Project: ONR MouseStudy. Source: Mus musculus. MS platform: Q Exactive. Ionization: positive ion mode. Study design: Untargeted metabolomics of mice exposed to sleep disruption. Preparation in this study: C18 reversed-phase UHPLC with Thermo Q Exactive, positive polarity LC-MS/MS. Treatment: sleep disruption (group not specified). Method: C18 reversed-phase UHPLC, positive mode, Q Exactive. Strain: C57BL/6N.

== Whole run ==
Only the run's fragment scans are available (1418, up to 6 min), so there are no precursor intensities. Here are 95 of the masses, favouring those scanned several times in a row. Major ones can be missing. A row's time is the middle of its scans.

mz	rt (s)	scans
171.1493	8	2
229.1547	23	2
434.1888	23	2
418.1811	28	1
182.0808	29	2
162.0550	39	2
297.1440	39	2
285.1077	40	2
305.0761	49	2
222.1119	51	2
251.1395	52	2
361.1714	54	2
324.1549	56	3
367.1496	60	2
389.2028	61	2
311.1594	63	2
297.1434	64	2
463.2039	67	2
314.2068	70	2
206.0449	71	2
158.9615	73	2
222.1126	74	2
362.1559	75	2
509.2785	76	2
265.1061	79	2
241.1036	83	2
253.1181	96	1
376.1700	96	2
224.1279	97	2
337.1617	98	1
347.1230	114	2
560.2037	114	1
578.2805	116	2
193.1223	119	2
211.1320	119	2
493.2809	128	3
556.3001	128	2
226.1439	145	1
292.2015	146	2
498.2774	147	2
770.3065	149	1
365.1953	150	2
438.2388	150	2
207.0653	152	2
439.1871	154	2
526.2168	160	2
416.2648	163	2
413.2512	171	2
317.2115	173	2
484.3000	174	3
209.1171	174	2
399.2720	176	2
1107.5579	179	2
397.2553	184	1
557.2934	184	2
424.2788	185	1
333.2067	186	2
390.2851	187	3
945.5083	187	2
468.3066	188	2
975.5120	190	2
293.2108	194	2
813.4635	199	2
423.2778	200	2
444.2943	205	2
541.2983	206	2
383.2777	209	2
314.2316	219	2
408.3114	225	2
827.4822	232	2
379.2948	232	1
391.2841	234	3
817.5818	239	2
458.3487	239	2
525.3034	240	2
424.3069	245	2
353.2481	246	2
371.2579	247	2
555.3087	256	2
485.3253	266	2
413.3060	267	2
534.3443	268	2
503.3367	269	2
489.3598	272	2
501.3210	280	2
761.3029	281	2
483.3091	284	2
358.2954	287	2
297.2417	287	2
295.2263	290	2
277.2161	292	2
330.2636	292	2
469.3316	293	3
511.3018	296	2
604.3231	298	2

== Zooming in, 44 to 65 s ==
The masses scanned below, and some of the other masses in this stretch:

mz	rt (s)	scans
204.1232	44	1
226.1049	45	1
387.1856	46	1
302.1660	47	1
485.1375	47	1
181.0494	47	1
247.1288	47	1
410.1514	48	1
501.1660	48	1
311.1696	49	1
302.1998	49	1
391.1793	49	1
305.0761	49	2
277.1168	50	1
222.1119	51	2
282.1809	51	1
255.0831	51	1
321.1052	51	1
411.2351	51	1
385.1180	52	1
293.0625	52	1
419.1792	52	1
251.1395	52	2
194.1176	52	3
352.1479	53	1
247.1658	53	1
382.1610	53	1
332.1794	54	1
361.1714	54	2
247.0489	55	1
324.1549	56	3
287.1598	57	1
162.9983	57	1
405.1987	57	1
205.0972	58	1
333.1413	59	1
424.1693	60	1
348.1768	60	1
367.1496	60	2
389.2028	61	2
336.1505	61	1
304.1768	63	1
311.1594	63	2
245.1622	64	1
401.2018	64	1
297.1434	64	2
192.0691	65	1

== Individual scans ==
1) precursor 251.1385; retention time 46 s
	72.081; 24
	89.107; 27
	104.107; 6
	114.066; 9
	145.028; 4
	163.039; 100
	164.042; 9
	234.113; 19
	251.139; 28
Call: Tentative: Caffeoyl putrescin (C13H18N2O3, [M+H]+), NCCCCNC(=O)C=Cc1ccc(O)c(O)c1, or a close isomer.
Peak formulas, by exact mass:
  72.081: C4H10N+
  89.107: C4H13N2+
  163.039: C9H7O3+ (loss of C4H12N2)
  234.113: C13H16NO3+ (loss of NH3)
  251.139: C13H19N2O3+ (precursor)

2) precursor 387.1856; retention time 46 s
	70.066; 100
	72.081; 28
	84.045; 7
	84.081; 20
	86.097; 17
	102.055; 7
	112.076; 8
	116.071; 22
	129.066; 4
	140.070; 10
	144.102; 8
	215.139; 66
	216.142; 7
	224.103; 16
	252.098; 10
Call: C16H27N4O7+; most likely C16H26N4O7 as [M+H]+. No structure assigned. (p = 0.96). Class: Polypeptides.
Structure candidates for C16H26N4O7 [M+H]+, most likely first:
  CC(C)C(NC(=O)C1CCCN1C(=O)CNC(=O)C(N)CC(=O)O)C(=O)O (in silico), p=0.19
  other, p=0.81
Peak formulas, by exact mass:
  70.066: C4H8N+
  72.081: C4H10N+
  84.045: C4H6NO+
  84.081: C5H10N+
  86.097: C5H12N+
  102.055: C4H8NO2+
  112.076: C6H10NO+
  116.071: C5H10NO2+
  129.066: C5H9N2O2+
  140.070: C7H10NO2+
  144.102: C7H14NO2+
  215.139: C10H19N2O3+
  224.103: C10H14N3O3+
  252.098: C11H14N3O4+

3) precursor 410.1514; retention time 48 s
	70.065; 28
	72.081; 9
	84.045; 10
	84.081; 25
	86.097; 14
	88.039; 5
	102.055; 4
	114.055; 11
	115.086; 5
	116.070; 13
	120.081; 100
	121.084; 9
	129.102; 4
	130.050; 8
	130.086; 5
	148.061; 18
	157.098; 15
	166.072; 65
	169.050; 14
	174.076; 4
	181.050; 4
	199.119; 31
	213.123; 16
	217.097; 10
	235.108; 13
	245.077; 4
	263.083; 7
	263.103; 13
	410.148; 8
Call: Small ions: 130.050 C5H8NO3+, 120.081 C8H10N+, 116.070 C5H10NO2+, 114.055 C5H8NO2+, 86.097 C5H12N+, 84.081 C5H10N+, 84.045 C4H6NO+, 72.081 C4H10N+, 70.065 C4H8N+. Commonly read as 120.081 (phenylalanine immonium), 84.081 (lysine or pipecolate immonium), 70.065 (proline immonium), though other structures fit.

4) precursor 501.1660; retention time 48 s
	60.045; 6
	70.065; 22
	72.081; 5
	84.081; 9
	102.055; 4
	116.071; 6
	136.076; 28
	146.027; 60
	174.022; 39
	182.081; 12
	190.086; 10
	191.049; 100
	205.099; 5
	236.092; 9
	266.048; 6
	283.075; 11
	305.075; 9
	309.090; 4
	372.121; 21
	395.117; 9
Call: Formula candidates: C18H34N2O10PS+, score 0.11. Small ions: 136.076 C8H10NO+, 116.071 C5H10NO2+, 84.081 C5H10N+, 70.065 C4H8N+, 60.045 C2H6NO+. Commonly read as 136.076 (tyrosine immonium), 70.065 (proline immonium), though other structures fit.

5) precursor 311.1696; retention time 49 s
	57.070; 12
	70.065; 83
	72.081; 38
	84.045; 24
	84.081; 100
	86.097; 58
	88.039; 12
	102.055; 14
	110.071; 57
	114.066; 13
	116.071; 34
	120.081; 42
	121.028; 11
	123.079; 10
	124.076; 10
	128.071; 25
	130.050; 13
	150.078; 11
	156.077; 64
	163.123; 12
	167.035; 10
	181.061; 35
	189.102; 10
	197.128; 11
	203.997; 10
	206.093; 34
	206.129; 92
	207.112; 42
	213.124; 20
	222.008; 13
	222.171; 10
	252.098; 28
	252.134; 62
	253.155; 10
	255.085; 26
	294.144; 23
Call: Formula candidates: C14H23N4O4+, score 0.63. Top candidate: [M+H]+ of C14H22N4O4. Under C14H23N4O4+: fragment formulas: 294.144 C14H20N3O4+, 253.155 C13H21N2O3+, 252.134 C12H18N3O3+, 252.098 C11H14N3O4+, 213.124 C10H17N2O3+, 207.112 C11H15N2O2+, 206.129 C11H16N3O+, 206.093 C10H12N3O2+, 197.128 C10H17N2O2+, 189.102 C11H13N2O+, 181.061 C8H9N2O3+, 163.123 C10H15N2+, 156.077 C6H10N3O2+, 130.050 C5H8NO3+, 128.071 C6H10NO2+, 124.076 C7H10NO+, 121.028 C7H5O2+, 120.081 C8H10N+, 116.071 C5H10NO2+, 114.066 C4H8N3O+, 110.071 C5H8N3+, 102.055 C4H8NO2+, 88.039 C3H6NO2+, 86.097 C5H12N+, 84.081 C5H10N+, 84.045 C4H6NO+, 72.081 C4H10N+, 70.065 C4H8N+, 57.070 C4H9+. Mass differences fit NH3 to 294.144.

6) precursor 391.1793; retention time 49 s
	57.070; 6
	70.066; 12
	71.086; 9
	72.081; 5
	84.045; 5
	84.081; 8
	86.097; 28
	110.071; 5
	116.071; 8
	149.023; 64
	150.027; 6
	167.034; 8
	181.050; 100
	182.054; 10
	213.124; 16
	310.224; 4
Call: Small ions: 116.071 C5H10NO2+, 86.097 C5H12N+, 84.081 C5H10N+, 72.081 C4H10N+, 71.086 C5H11+, 70.066 C4H8N+, 57.070 C4H9+. Commonly read as 86.097 (leucine or isoleucine immonium), though other structures fit.

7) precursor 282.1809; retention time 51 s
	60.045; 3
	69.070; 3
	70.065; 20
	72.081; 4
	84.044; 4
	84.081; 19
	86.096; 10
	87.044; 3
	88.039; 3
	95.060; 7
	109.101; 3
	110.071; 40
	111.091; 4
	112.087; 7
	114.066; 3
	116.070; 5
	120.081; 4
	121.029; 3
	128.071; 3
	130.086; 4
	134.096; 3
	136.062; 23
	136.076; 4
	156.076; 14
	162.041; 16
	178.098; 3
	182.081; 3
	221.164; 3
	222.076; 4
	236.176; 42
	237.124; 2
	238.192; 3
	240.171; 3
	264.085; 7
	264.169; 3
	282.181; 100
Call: Tentatively 3-(1H-imidazol-5-yl)-2-(octanoylamino)propanoic acid, CCCCCCCC(=O)NC(Cc1cnc[nH]1)C(=O)O or a related isomer (C14H23N3O3, [M+H]+). A better scan would help confirm this. (p = 0.70).
Structure candidates for C14H23N3O3 [M+H]+, most likely first:
  3-(1H-imidazol-5-yl)-2-(octanoylamino)propanoic acid, CCCCCCCC(=O)NC(Cc1cnc[nH]1)C(=O)O, p=0.32
  His-C8:0, CCCCCCCC(=O)NC(Cc1ncc[nH]1)C(=O)O, p=0.24
  other, p=0.44
Peak formulas, by exact mass:
  60.045: C2H6NO+
  69.070: C5H9+
  70.065: C4H8N+
  72.081: C4H10N+
  84.044: C4H6NO+
  84.081: C5H10N+
  86.096: C5H12N+
  87.044: C4H7O2+
  88.039: C3H6NO2+
  95.060: C5H7N2+
  109.101: C8H13+
  110.071: C5H8N3+
  111.091: C6H11N2+
  112.087: C5H10N3+
  114.066: C4H8N3O+
  120.081: C8H10N+
  121.029: C7H5O2+
  128.071: C6H10NO2+
  130.086: C6H12NO2+
  134.096: C9H12N+
  136.076: C8H10NO+
  156.076: C6H10N3O2+
  178.098: C9H12N3O+
  182.081: C9H12NO3+
  221.164: C13H21N2O+ (loss of CH3NO2)
  236.176: C13H22N3O+ (loss of CH2O2)
  237.124: C12H17N2O3+ (loss of C2H7N)
  238.192: C13H24N3O+ (loss of CO2)
  240.171: C12H22N3O2+ (loss of C2H2O)
  282.181: C14H24N3O3+ (precursor)

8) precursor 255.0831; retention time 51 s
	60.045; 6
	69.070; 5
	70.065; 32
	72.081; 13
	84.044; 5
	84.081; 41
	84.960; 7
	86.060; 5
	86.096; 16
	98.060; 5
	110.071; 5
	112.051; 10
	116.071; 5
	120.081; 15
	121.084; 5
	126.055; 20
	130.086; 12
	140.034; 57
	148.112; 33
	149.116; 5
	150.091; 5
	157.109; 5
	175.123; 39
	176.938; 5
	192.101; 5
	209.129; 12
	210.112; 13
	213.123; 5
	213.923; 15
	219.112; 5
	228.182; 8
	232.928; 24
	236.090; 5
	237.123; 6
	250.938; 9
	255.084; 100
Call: Small ions: 69.070 C5H9+, 60.045 C2H6NO+.

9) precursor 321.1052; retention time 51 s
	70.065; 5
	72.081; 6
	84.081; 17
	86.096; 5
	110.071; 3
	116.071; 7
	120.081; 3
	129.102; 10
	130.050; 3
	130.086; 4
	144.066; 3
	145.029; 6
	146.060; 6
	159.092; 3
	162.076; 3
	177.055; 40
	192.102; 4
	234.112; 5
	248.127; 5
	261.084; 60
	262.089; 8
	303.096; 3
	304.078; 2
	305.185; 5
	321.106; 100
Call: Best ion formula, uncertain: C13H18N2NaO6+. Another ion of the same compound would help confirm this. (p = 0.82).
Peak formulas, by exact mass:
  70.065: C4H8N+
  72.081: C4H10N+
  84.081: C5H10N+
  86.096: C5H12N+
  116.071: C5H10NO2+
  120.081: C8H10N+
  129.102: C6H13N2O+
  130.050: C5H8NO3+
  130.086: C6H12NO2+
  144.066: C6H10NO3+
  145.029: C9H5O2+
  146.060: C9H8NO+
  159.092: C10H11N2+
  162.076: C6H12NO4+
  177.055: C10H9O3+
  192.102: C11H14NO2+
  234.112: C13H16NO3+ (loss of H2NNaO3)
  261.084: C11H14N2NaO4+ (loss of C2H4O2)
  303.096: C13H16N2NaO5+ (loss of H2O)
  304.078: C13H15NNaO6+ (loss of NH3)
  321.106: C13H18N2NaO6+ (precursor)

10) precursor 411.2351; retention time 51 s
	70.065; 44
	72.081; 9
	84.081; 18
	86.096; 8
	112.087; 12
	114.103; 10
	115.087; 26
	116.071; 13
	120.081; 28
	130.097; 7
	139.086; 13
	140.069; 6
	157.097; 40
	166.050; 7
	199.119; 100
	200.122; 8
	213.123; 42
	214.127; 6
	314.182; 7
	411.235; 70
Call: C18H31N6O5+; most likely C18H30N6O5 as [M+H]+. No structure assigned. (p = 0.97). Class: Polypeptides.
Structure candidates for C18H30N6O5 [M+H]+, most likely first:
  CC(=O)NC(CCCNC(=N)N)C(=O)N1CCCC1C(=O)N1CCCC1C(=O)O (in silico), p=0.16
  other, p=0.84
Peak formulas, by exact mass:
  70.065: C4H8N+
  72.081: C4H10N+
  84.081: C5H10N+
  86.096: C5H12N+
  112.087: C5H10N3+
  114.103: C5H12N3+
  115.087: C5H11N2O+
  116.071: C5H10NO2+
  120.081: C8H10N+
  130.097: C5H12N3O+
  139.086: C7H11N2O+
  157.097: C7H13N2O2+
  166.050: C8H8NO3+
  199.119: C8H15N4O2+
  213.123: C10H17N2O3+
  314.182: C13H24N5O4+ (loss of C5H7NO)
  411.235: C18H31N6O5+ (precursor)

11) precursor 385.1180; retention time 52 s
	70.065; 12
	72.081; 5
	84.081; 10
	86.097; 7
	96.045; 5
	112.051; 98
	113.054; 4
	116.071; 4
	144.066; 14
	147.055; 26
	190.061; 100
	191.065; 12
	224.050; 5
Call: Tentatively S-N6-succinyladenosine, O=C(O)CC(Nc1ncnc2c1ncn2C1OC(CO)C(O)C1O)C(=O)O (C14H17N5O8, [M+H]+). What was isolated is the M+1 isotope of that ion. (p = 0.59)

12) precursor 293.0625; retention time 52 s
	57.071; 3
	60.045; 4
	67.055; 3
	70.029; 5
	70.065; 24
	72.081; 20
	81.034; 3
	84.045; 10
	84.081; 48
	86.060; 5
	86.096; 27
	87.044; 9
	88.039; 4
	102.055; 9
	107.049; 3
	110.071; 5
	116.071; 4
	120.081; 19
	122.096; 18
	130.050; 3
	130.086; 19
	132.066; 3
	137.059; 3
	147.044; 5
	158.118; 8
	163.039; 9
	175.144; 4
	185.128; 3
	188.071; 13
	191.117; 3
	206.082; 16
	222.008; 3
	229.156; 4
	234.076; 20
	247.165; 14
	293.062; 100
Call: Small ions: 132.066 C5H10NO3+, 130.050 C5H8NO3+, 116.071 C5H10NO2+, 102.055 C4H8NO2+, 88.039 C3H6NO2+, 87.044 C4H7O2+, 86.096 C5H12N+, 86.060 C4H8NO+, 84.081 C5H10N+, 84.045 C4H6NO+, 72.081 C4H10N+, 70.065 C4H8N+, 70.029 C3H4NO+, 67.055 C5H7+, 60.045 C2H6NO+, 57.071 C4H9+. Commonly read as 86.096 (leucine or isoleucine immonium), 84.081 (lysine or pipecolate immonium), 84.045 (glutamate or glutamine fragment), though other structures fit.

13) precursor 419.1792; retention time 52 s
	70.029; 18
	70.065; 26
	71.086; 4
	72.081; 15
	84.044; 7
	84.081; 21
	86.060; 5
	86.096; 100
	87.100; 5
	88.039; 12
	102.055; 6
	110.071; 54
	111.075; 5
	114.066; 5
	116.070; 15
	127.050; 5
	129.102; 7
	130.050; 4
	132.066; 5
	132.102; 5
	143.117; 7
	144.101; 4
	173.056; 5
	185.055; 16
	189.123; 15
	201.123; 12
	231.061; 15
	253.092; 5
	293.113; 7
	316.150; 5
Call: C16H27N4O9+; most likely C16H26N4O9 as [M+H]+. No structure assigned. (p = 0.94). Class: Polypeptides.
Peak formulas, by exact mass:
  70.029: C3H4NO+
  70.065: C4H8N+
  71.086: C5H11+
  72.081: C4H10N+
  84.044: C4H6NO+
  84.081: C5H10N+
  86.060: C4H8NO+
  86.096: C5H12N+
  88.039: C3H6NO2+
  102.055: C4H8NO2+
  110.071: C5H8N3+
  114.066: C4H8N3O+
  116.070: C5H10NO2+
  127.050: C5H7N2O2+
  129.102: C6H13N2O+
  130.050: C5H8NO3+
  132.066: C5H10NO3+
  132.102: C6H14NO2+
  143.117: C7H15N2O+
  144.101: C7H14NO2+
  173.056: C6H9N2O4+
  185.055: C7H9N2O4+
  189.123: C8H17N2O3+
  201.123: C9H17N2O3+
  231.061: C8H11N2O6+
  293.113: C14H17N2O5+
  316.150: C13H22N3O6+

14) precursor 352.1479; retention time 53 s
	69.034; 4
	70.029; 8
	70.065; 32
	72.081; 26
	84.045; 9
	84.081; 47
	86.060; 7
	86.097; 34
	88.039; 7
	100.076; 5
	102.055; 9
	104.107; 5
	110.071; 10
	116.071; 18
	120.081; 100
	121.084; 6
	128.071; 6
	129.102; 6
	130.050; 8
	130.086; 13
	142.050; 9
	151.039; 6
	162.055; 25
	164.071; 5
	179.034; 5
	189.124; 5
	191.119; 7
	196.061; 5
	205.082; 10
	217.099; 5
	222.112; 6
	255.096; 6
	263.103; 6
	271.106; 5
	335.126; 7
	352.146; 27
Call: C16H22N3O6+; most likely C16H21N3O6 as [M+H]+. No structure assigned. A better scan would help confirm this. (p = 0.86).
Peak formulas, by exact mass:
  69.034: C4H5O+
  70.029: C3H4NO+
  70.065: C4H8N+
  72.081: C4H10N+
  84.045: C4H6NO+
  84.081: C5H10N+
  86.060: C4H8NO+
  86.097: C5H12N+
  88.039: C3H6NO2+
  100.076: C5H10NO+
  102.055: C4H8NO2+
  104.107: C5H14NO+
  110.071: C5H8N3+
  116.071: C5H10NO2+
  120.081: C8H10N+
  128.071: C6H10NO2+
  129.102: C6H13N2O+
  130.050: C5H8NO3+
  130.086: C6H12NO2+
  142.050: C6H8NO3+
  151.039: C8H7O3+
  162.055: C9H8NO2+
  164.071: C9H10NO2+
  179.034: C9H7O4+
  189.124: C8H17N2O3+
  191.119: C11H15N2O+
  196.061: C9H10NO4+
  205.082: C7H13N2O5+
  222.112: C12H16NO3+
  263.103: C13H15N2O4+ (loss of C3H7NO2)

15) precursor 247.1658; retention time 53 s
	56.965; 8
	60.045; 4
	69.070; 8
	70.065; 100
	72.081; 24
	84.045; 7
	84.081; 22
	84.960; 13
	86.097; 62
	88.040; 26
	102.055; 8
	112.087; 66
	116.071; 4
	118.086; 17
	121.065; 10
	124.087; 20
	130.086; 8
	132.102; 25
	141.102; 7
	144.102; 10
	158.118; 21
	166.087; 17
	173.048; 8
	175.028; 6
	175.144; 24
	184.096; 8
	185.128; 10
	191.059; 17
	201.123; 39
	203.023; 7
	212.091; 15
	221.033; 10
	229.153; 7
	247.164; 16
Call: Best ion formula, uncertain: C11H23N2O4+. (p = 0.88). Class: Carboxylic acids and derivatives.
Peak formulas, by exact mass:
  60.045: C2H6NO+
  69.070: C5H9+
  70.065: C4H8N+
  72.081: C4H10N+
  84.045: C4H6NO+
  84.081: C5H10N+
  86.097: C5H12N+
  88.040: C3H6NO2+
  102.055: C4H8NO2+
  116.071: C5H10NO2+
  118.086: C5H12NO2+
  121.065: C8H9O+
  130.086: C6H12NO2+
  132.102: C6H14NO2+
  141.102: C7H13N2O+
  144.102: C7H14NO2+
  158.118: C8H16NO2+ (loss of C3H7NO2)
  166.087: C9H12NO2+
  175.144: C8H19N2O2+ (loss of C3H4O2)
  184.096: C9H14NO3+
  185.128: C9H17N2O2+ (loss of C2H6O2)
  201.123: C9H17N2O3+ (loss of C2H6O)
  247.164: C11H23N2O4+ (precursor)

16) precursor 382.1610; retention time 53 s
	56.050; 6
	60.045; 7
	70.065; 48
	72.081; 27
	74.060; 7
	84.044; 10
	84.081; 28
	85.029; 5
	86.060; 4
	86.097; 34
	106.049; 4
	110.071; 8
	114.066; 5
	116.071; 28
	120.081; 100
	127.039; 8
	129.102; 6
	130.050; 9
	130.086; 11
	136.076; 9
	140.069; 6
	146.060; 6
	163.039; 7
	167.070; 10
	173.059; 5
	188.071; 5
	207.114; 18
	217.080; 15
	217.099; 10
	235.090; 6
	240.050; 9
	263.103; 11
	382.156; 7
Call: Tentatively Phe-Asp-Thr, CC(O)C(NC(=O)C(CC(=O)O)NC(=O)C(N)Cc1ccccc1)C(=O)O or a related isomer (C17H23N3O7, [M+H]+). (p = 0.51).
Structure candidates for C17H23N3O7 [M+H]+, most likely first:
  Phe-Asp-Thr, CC(O)C(NC(=O)C(CC(=O)O)NC(=O)C(N)Cc1ccccc1)C(=O)O, p=0.41
  Phe-Ser-Glu, NC(Cc1ccccc1)C(=O)NC(CO)C(=O)NC(CCC(=O)O)C(=O)O, p=0.05
  Ser-Phe-Glu, NC(CO)C(=O)NC(Cc1ccccc1)C(=O)NC(CCC(=O)O)C(=O)O, p=0.03
  other, p=0.51
Peak formulas, by exact mass:
  56.050: C3H6N+
  60.045: C2H6NO+
  70.065: C4H8N+
  72.081: C4H10N+
  74.060: C3H8NO+
  84.044: C4H6NO+
  84.081: C5H10N+
  85.029: C4H5O2+
  86.060: C4H8NO+
  86.097: C5H12N+
  106.049: C3H8NO3+
  110.071: C5H8N3+
  114.066: C4H8N3O+
  116.071: C5H10NO2+
  120.081: C8H10N+
  127.039: C6H7O3+
  129.102: C6H13N2O+
  130.050: C5H8NO3+
  130.086: C6H12NO2+
  136.076: C8H10NO+
  146.060: C9H8NO+
  163.039: C9H7O3+
  167.070: C9H11O3+
  173.059: C11H9O2+
  188.071: C11H10NO2+
  207.114: C11H15N2O2+
  240.050: C10H10NO6+
  263.103: C13H15N2O4+

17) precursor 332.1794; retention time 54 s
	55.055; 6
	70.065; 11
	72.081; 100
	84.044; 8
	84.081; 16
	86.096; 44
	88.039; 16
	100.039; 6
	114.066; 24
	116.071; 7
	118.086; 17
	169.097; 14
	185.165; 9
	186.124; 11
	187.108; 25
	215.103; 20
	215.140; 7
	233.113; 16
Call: Tentatively Val-Asp-Val, CC(C)C(N)C(=O)NC(CC(=O)O)C(=O)NC(C(=O)O)C(C)C or a related isomer (C14H25N3O6, [M+H]+). (p = 0.59).
Peak formulas, by exact mass:
  55.055: C4H7+
  70.065: C4H8N+
  72.081: C4H10N+
  84.044: C4H6NO+
  84.081: C5H10N+
  86.096: C5H12N+
  88.039: C3H6NO2+
  100.039: C4H6NO2+
  114.066: C4H8N3O+
  118.086: C5H12NO2+
  169.097: C8H13N2O2+
  185.165: C10H21N2O+
  186.124: C8H16N3O2+
  187.108: C8H15N2O3+
  215.103: C9H15N2O4+
  215.140: C10H19N2O3+
  233.113: C9H17N2O5+ (loss of C5H9NO)

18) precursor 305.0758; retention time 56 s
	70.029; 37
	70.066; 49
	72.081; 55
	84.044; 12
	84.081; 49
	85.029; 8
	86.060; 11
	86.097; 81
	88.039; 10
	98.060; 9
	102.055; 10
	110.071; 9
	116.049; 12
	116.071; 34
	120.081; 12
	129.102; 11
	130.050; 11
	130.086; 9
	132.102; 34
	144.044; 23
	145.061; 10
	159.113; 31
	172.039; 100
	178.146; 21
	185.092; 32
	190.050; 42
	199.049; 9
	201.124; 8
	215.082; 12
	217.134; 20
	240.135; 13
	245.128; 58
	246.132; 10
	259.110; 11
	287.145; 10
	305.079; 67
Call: Small ions: 145.061 C5H9N2O3+, 130.050 C5H8NO3+, 120.081 C8H10N+, 116.071 C5H10NO2+, 116.049 C8H6N+, 110.071 C5H8N3+, 102.055 C4H8NO2+, 88.039 C3H6NO2+, 86.097 C5H12N+, 86.060 C4H8NO+, 85.029 C4H5O2+, 84.081 C5H10N+, 84.044 C4H6NO+, 72.081 C4H10N+, 70.066 C4H8N+, 70.029 C3H4NO+. Commonly read as 86.097 (leucine or isoleucine immonium), 84.081 (lysine or pipecolate immonium), 70.066 (proline immonium), though other structures fit.

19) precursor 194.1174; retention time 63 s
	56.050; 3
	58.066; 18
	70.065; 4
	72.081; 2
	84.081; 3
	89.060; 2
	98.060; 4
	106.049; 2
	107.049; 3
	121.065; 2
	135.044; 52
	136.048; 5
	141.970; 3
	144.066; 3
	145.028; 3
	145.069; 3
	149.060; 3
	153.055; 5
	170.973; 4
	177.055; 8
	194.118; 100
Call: C11H16NO2+; most likely C11H15NO2 as [M+H]+. No structure assigned. (p = 0.90).
Structure candidates for C11H15NO2 [M+H]+, most likely first:
  Butyl 4-aminobenzoate, CCCCOC(=O)c1ccc(N)cc1, p=0.10
  other, p=0.90
Peak formulas, by exact mass:
  56.050: C3H6N+
  58.066: C3H8N+
  70.065: C4H8N+
  72.081: C4H10N+
  84.081: C5H10N+
  98.060: C5H8NO+ (loss of C6H8O)
  107.049: C7H7O+ (loss of C4H9NO)
  121.065: C8H9O+ (loss of C3H7NO)
  135.044: C8H7O2+ (loss of C3H9N)
  149.060: C9H9O2+ (loss of C2H7N)
  194.118: C11H16NO2+ (precursor)

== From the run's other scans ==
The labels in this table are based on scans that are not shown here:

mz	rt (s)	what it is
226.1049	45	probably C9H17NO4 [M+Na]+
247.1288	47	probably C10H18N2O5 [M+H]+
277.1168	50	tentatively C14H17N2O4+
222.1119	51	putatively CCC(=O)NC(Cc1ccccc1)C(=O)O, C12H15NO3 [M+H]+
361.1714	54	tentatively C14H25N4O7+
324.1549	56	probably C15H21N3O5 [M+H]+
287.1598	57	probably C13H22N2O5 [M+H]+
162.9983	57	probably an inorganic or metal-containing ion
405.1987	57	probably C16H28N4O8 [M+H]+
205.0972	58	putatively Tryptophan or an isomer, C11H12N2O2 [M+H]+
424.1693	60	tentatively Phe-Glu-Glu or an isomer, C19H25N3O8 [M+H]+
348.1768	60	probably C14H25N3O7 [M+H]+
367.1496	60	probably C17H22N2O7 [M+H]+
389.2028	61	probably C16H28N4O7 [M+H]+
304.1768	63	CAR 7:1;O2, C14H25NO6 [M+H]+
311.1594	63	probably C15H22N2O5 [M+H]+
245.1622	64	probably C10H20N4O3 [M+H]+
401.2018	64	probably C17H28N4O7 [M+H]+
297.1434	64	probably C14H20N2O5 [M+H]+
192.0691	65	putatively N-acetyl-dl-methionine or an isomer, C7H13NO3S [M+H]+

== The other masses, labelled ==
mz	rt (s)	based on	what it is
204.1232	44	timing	probably [M+H]+ of the molecule that gives 226.1049 (C9H17NO4)
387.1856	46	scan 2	probably C16H26N4O7 [M+H]+
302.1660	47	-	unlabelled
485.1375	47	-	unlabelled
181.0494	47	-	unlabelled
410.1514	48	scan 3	unlabelled
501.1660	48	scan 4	unlabelled
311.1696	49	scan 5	unlabelled
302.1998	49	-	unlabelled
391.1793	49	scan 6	unlabelled
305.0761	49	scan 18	unlabelled
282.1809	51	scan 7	tentatively 3-(1H-imidazol-5-yl)-2-(octanoylamino)propanoic acid or an isomer, C14H23N3O3 [M+H]+
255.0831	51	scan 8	unlabelled
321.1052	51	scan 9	tentatively C13H18N2NaO6+
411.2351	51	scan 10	probably C18H30N6O5 [M+H]+
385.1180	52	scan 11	perhaps an isotope peak of C14H18N5O8+
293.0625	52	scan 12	unlabelled
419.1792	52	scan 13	probably C16H26N4O9 [M+H]+
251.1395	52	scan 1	tentatively Caffeoyl putrescin or an isomer, C13H18N2O3 [M+H]+
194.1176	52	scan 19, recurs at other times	probably C11H15NO2 [M+H]+ (perhaps background, or a peak's tail)
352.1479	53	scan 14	probably C16H21N3O6 [M+H]+
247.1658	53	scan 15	tentatively C11H23N2O4+
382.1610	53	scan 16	tentatively Phe-Asp-Thr or an isomer, C17H23N3O7 [M+H]+
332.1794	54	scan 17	tentatively Val-Asp-Val or an isomer, C14H25N3O6 [M+H]+
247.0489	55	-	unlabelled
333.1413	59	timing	probably [M+Na]+ of the molecule that gives 311.1594 (C15H22N2O5)
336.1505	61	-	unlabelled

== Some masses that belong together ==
- At 45 s, 2 masses probably come from one molecule, C9H17NO4: 226.1049 [M+Na]+ and 204.1232 [M+H]+.
- At 63 s, 2 masses probably come from one molecule, C15H22N2O5: 311.1594 [M+H]+ and 333.1413 [M+Na]+.